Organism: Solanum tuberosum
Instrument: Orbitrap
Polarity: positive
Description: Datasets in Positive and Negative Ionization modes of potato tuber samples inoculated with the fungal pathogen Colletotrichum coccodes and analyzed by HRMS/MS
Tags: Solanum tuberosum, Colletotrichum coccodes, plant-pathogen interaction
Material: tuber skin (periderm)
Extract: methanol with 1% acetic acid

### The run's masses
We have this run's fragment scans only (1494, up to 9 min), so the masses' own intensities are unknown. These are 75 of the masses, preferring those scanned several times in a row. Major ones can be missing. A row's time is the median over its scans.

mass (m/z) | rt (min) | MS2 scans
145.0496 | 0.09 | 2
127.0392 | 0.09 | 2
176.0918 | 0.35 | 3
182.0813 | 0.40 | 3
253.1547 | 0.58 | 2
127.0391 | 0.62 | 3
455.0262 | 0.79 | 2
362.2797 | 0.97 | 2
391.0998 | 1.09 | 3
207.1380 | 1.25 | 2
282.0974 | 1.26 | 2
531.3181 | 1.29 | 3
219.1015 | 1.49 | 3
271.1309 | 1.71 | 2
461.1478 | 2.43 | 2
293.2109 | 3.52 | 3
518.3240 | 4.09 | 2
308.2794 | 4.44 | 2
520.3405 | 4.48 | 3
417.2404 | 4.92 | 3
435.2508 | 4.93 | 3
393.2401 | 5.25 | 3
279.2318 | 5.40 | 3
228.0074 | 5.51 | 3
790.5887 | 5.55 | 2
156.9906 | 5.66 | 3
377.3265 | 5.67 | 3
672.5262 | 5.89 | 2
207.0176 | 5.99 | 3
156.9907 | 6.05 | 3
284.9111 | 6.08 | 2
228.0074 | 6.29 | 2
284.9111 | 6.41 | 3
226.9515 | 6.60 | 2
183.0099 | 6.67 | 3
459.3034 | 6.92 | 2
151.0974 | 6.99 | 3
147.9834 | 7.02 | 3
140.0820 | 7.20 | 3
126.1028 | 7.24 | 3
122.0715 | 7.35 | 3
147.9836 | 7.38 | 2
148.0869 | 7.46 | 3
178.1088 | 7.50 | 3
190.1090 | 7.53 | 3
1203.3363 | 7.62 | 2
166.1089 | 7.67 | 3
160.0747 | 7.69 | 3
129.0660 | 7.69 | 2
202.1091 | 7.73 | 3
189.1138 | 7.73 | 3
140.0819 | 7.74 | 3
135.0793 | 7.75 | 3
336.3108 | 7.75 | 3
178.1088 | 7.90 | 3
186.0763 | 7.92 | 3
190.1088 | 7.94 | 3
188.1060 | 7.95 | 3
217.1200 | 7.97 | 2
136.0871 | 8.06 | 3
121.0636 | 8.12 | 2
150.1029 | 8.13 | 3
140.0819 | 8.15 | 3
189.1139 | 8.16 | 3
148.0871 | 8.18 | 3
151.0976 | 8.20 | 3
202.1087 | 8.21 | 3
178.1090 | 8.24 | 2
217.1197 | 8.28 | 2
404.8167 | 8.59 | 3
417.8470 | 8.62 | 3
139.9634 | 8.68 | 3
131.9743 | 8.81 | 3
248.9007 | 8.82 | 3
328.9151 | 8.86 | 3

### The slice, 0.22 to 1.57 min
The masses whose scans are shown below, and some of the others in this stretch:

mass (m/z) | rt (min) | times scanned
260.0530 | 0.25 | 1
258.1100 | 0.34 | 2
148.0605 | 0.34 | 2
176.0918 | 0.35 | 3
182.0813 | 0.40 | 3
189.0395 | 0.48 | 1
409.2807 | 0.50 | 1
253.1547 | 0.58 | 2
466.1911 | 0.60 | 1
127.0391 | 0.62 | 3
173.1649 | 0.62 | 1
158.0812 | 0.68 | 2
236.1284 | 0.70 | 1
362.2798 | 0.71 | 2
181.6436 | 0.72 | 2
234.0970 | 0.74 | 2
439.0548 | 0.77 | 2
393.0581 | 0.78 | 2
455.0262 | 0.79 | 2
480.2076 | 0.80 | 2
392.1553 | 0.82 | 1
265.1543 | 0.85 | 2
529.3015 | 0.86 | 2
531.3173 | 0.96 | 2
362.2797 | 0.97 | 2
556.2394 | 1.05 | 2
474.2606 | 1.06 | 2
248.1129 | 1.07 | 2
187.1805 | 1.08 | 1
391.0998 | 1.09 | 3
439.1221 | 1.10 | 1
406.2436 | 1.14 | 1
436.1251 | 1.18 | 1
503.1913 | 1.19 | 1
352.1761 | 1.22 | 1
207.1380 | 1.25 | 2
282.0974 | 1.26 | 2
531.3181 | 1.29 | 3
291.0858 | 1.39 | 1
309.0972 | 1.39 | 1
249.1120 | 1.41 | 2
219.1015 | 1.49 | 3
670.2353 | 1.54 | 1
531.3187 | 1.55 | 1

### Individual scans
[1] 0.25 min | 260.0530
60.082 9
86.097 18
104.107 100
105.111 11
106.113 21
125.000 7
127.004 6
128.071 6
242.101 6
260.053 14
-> The ion is C11H11NNaO5+. Another ion of the same compound would help confirm this. Much of the strong signal is not assigned to this ion.

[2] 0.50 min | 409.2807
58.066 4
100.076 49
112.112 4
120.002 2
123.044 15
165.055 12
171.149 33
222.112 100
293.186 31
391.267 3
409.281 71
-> Likely formula C21H36N4O4 ([M+H]+, ion C21H37N4O4+). Confidence 0.98.
Peak formulas, by exact mass: 100.076 C5H10NO+ | 123.044 C7H7O2+ | 165.055 C9H9O3+ | 171.149 C9H19N2O+ | 222.112 C12H16NO3+ (loss of C9H21N3O) | 293.186 C16H25N2O3+ (loss of C5H12N2O) | 409.281 C21H37N4O4+ precursor
Possible structures for C21H36N4O4 [M+H]+ (probability): CC(=O)NCCCNCCCCNCCCNC(=O)CCc1ccc(O)c(O)c1 (in silico), p=0.20 | CC(=O)NCCCNCCCCN(CCCN)C(=O)CCc1ccc(O)c(O)c1 (in silico), p=0.03 | not listed, p=0.77

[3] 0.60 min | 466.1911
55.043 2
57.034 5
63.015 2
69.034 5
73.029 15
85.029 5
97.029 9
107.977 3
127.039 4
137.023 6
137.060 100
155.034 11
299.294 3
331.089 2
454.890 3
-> Likely formula C19H28O12 ([M+NH4]+, ion C19H32NO12+). Confidence 0.93.
Peak formulas, by exact mass: 57.034 C3H5O+ | 69.034 C4H5O+ | 73.029 C3H5O2+ | 85.029 C4H5O2+ | 97.029 C5H5O2+ | 127.039 C6H7O3+ | 137.023 C7H5O3+ | 137.060 C8H9O2+ | 155.034 C7H7O4+

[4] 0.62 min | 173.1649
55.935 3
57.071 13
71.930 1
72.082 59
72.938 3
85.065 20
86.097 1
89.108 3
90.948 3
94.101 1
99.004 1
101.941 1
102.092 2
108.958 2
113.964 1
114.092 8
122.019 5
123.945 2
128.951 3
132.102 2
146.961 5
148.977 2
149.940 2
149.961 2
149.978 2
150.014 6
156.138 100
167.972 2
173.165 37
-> Likely formula C9H20N2O ([M+H]+, ion C9H21N2O+). Confidence 0.98.
Peak formulas, by exact mass: 57.071 C4H9+ (loss of C5H12N2O) | 72.082 C4H10N+ (loss of C5H11NO) | 85.065 C5H9O+ (loss of C4H12N2) | 114.092 C6H12NO+ (loss of C3H9N) | 156.138 C9H18NO+ (loss of NH3) | 173.165 C9H21N2O+ precursor

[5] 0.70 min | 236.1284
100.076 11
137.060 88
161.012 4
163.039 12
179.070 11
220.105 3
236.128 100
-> The ion is C13H18NO3+. Confidence 0.98.
Peak formulas, by exact mass: 100.076 C5H10NO+ (loss of C8H8O2) | 137.060 C8H9O2+ (loss of C5H9NO) | 163.039 C9H7O3+ (loss of C4H11N) | 179.070 C10H11O3+ (loss of C3H7N) | 236.128 C13H18NO3+ precursor
Possible structures for C13H17NO3 [M+H]+ (probability): COc1cc(CCC(=O)NC2CC2)ccc1O (in silico), p=0.14 | N-[2-(3,4-dihydroxyphenyl)ethyl]pent-4-enamide, C=CCCC(=O)NCCc1ccc(O)c(O)c1, p=0.08 | CC(C)CNC(=O)c1ccc2c(c1)OCCO2, p=0.04 | not listed, p=0.74

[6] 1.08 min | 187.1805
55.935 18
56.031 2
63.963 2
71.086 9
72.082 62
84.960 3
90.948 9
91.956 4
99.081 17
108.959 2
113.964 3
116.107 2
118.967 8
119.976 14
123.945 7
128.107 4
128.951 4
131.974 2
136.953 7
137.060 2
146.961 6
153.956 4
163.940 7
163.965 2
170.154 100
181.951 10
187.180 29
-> Likely formula C10H22N2O ([M+H]+, ion C10H23N2O+). Confidence 0.96.
Peak formulas, by exact mass: 71.086 C5H11+ (loss of C5H12N2O) | 72.082 C4H10N+ (loss of C6H13NO) | 99.081 C6H11O+ (loss of C4H12N2) | 128.107 C7H14NO+ (loss of C3H9N) | 170.154 C10H20NO+ (loss of NH3) | 187.180 C10H23N2O+ precursor

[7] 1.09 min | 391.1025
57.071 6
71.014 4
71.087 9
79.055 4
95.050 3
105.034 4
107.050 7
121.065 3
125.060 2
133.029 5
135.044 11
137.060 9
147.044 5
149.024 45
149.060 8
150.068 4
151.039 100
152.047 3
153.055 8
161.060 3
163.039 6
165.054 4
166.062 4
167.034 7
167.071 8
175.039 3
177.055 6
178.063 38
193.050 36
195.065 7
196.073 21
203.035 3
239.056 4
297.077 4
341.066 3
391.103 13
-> Tentative composition C19H19O9+. Confidence 0.65.
Peak formulas, by exact mass: 57.071 C4H9+ | 71.087 C5H11+ | 79.055 C6H7+ | 107.050 C7H7O+ | 133.029 C8H5O2+ | 135.044 C8H7O2+ | 137.060 C8H9O2+ | 147.044 C9H7O2+ | 149.024 C8H5O3+ | 149.060 C9H9O2+ | 151.039 C8H7O3+ | 153.055 C8H9O3+ | 163.039 C9H7O3+ | 165.054 C9H9O3+ | 167.034 C8H7O4+ | 167.071 C9H11O3+ | 177.055 C10H9O3+ | 178.063 C10H10O3+• | 193.050 C10H9O4+ (loss of C9H10O5) | 195.065 C10H11O4+ (loss of C9H8O5) | 196.073 C10H12O4+• | 297.077 C17H13O5+ (loss of C2H6O4) | 391.103 C19H19O9+ precursor

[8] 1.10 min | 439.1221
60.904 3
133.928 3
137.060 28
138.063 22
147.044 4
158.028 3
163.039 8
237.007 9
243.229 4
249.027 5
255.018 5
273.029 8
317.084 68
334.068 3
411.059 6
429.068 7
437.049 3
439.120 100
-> Likely formula C18H24O11 ([M+Na]+, ion C18H24NaO11+). Confidence 0.96.
Peak formulas, by exact mass: 137.060 C8H9O2+ | 147.044 C9H7O2+ | 163.039 C9H7O3+ | 317.084 C11H18NaO9+ (loss of C7H6O2) | 439.120 C18H24NaO11+ precursor
Possible structures for C18H24O11 [M+Na]+ (probability): O=C(OC1OC(COC2OCC(O)C(O)C2O)C(O)C(O)C1O)c1ccccc1, p=0.07 | Paeonicluside, O=Cc1ccccc1OC1OC(COC2OCC(O)C(O)C2O)C(O)C(O)C1O, p=0.05 | not listed, p=0.88

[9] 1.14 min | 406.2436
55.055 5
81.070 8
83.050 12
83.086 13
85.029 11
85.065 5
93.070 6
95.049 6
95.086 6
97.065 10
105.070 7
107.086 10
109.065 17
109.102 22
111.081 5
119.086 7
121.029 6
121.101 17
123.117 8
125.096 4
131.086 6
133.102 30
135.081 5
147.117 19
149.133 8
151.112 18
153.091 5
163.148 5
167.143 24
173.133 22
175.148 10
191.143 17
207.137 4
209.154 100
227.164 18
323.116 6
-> Likely formula C19H32O8 ([M+NH4]+, ion C19H36NO8+). Confidence 0.98.
Peak formulas, by exact mass: 55.055 C4H7+ | 81.070 C6H9+ | 83.050 C5H7O+ | 83.086 C6H11+ | 85.029 C4H5O2+ | 85.065 C5H9O+ | 93.070 C7H9+ | 95.049 C6H7O+ | 95.086 C7H11+ | 97.065 C6H9O+ | 105.070 C8H9+ | 107.086 C8H11+ | 109.065 C7H9O+ | 109.102 C8H13+ | 111.081 C7H11O+ | 119.086 C9H11+ | 121.029 C7H5O2+ | 121.101 C9H13+ | 123.117 C9H15+ | 125.096 C8H13O+ | 131.086 C10H11+ | 133.102 C10H13+ | 135.081 C9H11O+ | 147.117 C11H15+ | 149.133 C11H17+ | 151.112 C10H15O+ | 153.091 C9H13O2+ | 163.148 C12H19+ | 167.143 C11H19O+ | 173.133 C13H17+ | 175.148 C13H19+ | 191.143 C13H19O+ | 209.154 C13H21O2+ (loss of C6H15NO6) | 227.164 C13H23O3+ (loss of C6H13NO5)

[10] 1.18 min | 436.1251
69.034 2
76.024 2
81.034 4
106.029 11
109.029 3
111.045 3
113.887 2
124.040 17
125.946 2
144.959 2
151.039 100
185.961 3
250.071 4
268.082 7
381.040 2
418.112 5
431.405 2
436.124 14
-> Likely formula C20H21NO10 ([M+H]+, ion C20H22NO10+). Confidence 0.98.
Peak formulas, by exact mass: 81.034 C5H5O+ | 106.029 C6H4NO+ | 124.040 C6H6NO2+ | 151.039 C8H7O3+ | 250.071 C12H12NO5+ (loss of C8H10O5) | 268.082 C12H14NO6+ (loss of C8H8O4) | 436.124 C20H22NO10+ precursor

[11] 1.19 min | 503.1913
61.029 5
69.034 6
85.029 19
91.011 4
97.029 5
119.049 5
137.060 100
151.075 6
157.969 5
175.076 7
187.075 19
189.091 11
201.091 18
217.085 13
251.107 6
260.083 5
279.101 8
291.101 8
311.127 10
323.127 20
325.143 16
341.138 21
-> The ion is C26H31O10+. Confidence 0.99.
Peak formulas, by exact mass: 61.029 C2H5O2+ | 69.034 C4H5O+ | 85.029 C4H5O2+ | 97.029 C5H5O2+ | 119.049 C8H7O+ | 137.060 C8H9O2+ | 151.075 C9H11O2+ | 175.076 C11H11O2+ | 187.075 C12H11O2+ | 189.091 C12H13O2+ | 201.091 C13H13O2+ | 217.085 C13H13O3+ | 251.107 C17H15O2+ | 279.101 C18H15O3+ | 291.101 C19H15O3+ | 311.127 C19H19O4+ (loss of C7H12O6) | 325.143 C20H21O4+ (loss of C6H10O6) | 341.138 C20H21O5+ (loss of C6H10O5)

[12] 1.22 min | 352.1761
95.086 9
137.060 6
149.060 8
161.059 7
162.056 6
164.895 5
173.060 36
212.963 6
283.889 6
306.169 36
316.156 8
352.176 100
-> Tentative composition C18H26NO6+. Confidence 0.72.
Peak formulas, by exact mass: 95.086 C7H11+ | 137.060 C8H9O2+ | 149.060 C9H9O2+ | 161.059 C10H9O2+ (loss of C8H17NO4) | 162.056 C9H8NO2+ (loss of C9H18O4) | 173.060 C11H9O2+ (loss of C7H17NO4) | 306.169 C17H24NO4+ (loss of CH2O2) | 316.156 C18H22NO4+ (loss of 2 H2O) | 352.176 C18H26NO6+ precursor
Possible structures for C18H22O6 [M+NH4]+ (probability): aigialomycin D, CC1CC=CC(O)C(O)CCC=Cc2cc(O)cc(O)c2C(=O)O1, p=0.10 | 5'beta-hydroxyzearalenone, CC1CCCC(=O)C(O)CCC=Cc2cc(O)cc(O)c2C(=O)O1, p=0.04 | not listed, p=0.86

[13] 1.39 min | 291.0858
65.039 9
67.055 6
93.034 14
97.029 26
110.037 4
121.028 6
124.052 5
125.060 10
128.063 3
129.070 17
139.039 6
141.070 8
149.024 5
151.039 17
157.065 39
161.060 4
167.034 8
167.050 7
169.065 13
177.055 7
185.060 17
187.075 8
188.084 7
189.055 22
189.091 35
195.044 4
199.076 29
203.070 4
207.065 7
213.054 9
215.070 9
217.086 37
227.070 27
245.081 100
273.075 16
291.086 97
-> The ion is C15H15O6+. Confidence 1.00.
Peak formulas, by exact mass: 65.039 C5H5+ | 67.055 C5H7+ | 93.034 C6H5O+ (loss of C9H10O5) | 97.029 C5H5O2+ (loss of C10H10O4) | 121.028 C7H5O2+ (loss of C8H10O4) | 125.060 C7H9O2+ (loss of C8H6O4) | 129.070 C10H9+ (loss of C5H6O6) | 139.039 C7H7O3+ (loss of C8H8O3) | 141.070 C11H9+ (loss of C4H6O6) | 149.024 C8H5O3+ (loss of C7H10O3) | 151.039 C8H7O3+ (loss of C7H8O3) | 157.065 C11H9O+ (loss of C4H6O5) | 167.034 C8H7O4+ (loss of C7H8O2) | 167.050 C12H7O+ (loss of C3H8O5) | 169.065 C12H9O+ (loss of C3H6O5) | 177.055 C10H9O3+ (loss of C5H6O3) | 185.060 C12H9O2+ (loss of C3H6O4) | 187.075 C12H11O2+ (loss of C3H4O4) | 189.055 C11H9O3+ (loss of C4H6O3) | 189.091 C12H13O2+ (loss of C3H2O4) | 199.076 C13H11O2+ (loss of C2H4O4) | 207.065 C11H11O4+ (loss of C4H4O2) | 213.054 C13H9O3+ (loss of C2H6O3) | 215.070 C13H11O3+ (loss of C2H4O3) | 217.086 C13H13O3+ (loss of C2H2O3) | 227.070 C14H11O3+ (loss of CH2O2 + H2O) | 245.081 C14H13O4+ (loss of CH2O2) | 273.075 C15H13O5+ (loss of H2O) | 291.086 C15H15O6+ precursor

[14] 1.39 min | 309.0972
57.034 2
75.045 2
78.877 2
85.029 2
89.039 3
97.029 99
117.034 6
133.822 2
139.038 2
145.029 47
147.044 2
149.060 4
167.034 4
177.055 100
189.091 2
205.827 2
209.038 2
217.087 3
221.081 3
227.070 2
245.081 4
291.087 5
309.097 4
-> The ion is C15H17O7+. Confidence 0.99. Class: Cinnamic acids and derivatives.
Peak formulas, by exact mass: 97.029 C5H5O2+ | 117.034 C8H5O+ (loss of C7H12O6) | 145.029 C9H5O2+ (loss of C6H12O5) | 167.034 C8H7O4+ (loss of C7H10O3) | 177.055 C10H9O3+ (loss of C5H8O4) | 291.087 C15H15O6+ (loss of H2O) | 309.097 C15H17O7+ precursor

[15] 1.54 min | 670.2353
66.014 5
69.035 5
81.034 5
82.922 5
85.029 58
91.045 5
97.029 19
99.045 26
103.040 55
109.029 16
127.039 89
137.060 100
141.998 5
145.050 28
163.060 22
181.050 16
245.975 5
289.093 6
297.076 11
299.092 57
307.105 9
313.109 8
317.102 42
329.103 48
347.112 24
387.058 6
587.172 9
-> Likely formula C30H36O16 ([M+NH4]+, ion C30H40NO16+). Confidence 0.99.
Peak formulas, by exact mass: 69.035 C4H5O+ | 81.034 C5H5O+ | 85.029 C4H5O2+ | 97.029 C5H5O2+ | 99.045 C5H7O2+ | 103.040 C4H7O3+ | 109.029 C6H5O2+ | 127.039 C6H7O3+ | 137.060 C8H9O2+ | 145.050 C6H9O4+ | 163.060 C6H11O5+ | 181.050 C9H9O4+ | 289.093 C12H17O8+ | 297.076 C17H13O5+ | 299.092 C17H15O5+ | 317.102 C17H17O6+ | 329.103 C18H17O6+ | 347.112 C18H19O7+
Possible structures for C30H36O16 [M+NH4]+ (probability): COc1cc(C2Oc3c(OC)cc(C(=O)O)cc3C2CO)ccc1OC1OC(COC(=O)CC(C)(O)CC(=O)O)C(O)C(O)C1O (in silico), p=0.11 | not listed, p=0.89

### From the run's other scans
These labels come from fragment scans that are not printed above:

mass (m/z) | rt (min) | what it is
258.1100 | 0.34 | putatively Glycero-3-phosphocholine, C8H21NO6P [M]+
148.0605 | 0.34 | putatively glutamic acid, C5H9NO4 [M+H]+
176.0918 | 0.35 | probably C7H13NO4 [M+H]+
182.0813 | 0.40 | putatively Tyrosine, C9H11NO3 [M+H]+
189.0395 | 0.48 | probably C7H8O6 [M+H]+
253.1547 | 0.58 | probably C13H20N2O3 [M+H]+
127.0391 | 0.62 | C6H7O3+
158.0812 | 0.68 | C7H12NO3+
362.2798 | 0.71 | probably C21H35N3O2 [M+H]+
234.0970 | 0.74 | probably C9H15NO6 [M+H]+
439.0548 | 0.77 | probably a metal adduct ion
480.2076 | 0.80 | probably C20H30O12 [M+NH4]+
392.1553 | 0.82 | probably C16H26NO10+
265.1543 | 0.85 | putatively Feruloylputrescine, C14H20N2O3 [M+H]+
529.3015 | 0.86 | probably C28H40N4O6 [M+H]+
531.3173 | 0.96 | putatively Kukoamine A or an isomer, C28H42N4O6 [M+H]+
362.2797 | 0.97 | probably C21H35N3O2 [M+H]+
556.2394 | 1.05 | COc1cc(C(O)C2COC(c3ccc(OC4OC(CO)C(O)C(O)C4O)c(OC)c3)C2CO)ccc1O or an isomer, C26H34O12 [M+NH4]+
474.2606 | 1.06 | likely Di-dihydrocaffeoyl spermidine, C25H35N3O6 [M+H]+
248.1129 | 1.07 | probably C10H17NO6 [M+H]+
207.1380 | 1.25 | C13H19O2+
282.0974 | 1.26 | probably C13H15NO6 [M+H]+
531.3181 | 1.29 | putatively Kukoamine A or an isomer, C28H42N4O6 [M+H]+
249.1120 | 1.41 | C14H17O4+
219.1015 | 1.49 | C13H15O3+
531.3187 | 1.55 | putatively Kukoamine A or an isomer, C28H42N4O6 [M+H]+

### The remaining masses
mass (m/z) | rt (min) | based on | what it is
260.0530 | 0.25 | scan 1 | probably C11H11NNaO5+ (the spectrum may be mixed)
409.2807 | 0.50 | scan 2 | probably C21H36N4O4 [M+H]+
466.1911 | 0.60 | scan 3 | probably C19H28O12 [M+NH4]+
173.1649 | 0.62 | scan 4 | probably C9H20N2O [M+H]+
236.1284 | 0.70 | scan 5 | C13H18NO3+
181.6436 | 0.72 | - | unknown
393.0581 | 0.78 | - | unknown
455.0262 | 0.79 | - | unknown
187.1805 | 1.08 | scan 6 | probably C10H22N2O [M+H]+
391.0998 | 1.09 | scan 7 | tentatively C19H19O9+
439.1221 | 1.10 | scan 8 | probably C18H24O11 [M+Na]+
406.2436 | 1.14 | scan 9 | probably C19H32O8 [M+NH4]+
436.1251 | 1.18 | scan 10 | probably C20H21NO10 [M+H]+
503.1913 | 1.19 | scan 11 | C26H31O10+
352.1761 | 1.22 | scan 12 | tentatively C18H26NO6+
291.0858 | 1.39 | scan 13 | C15H15O6+
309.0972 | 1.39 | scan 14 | C15H17O7+
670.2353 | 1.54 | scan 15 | probably C30H36O16 [M+NH4]+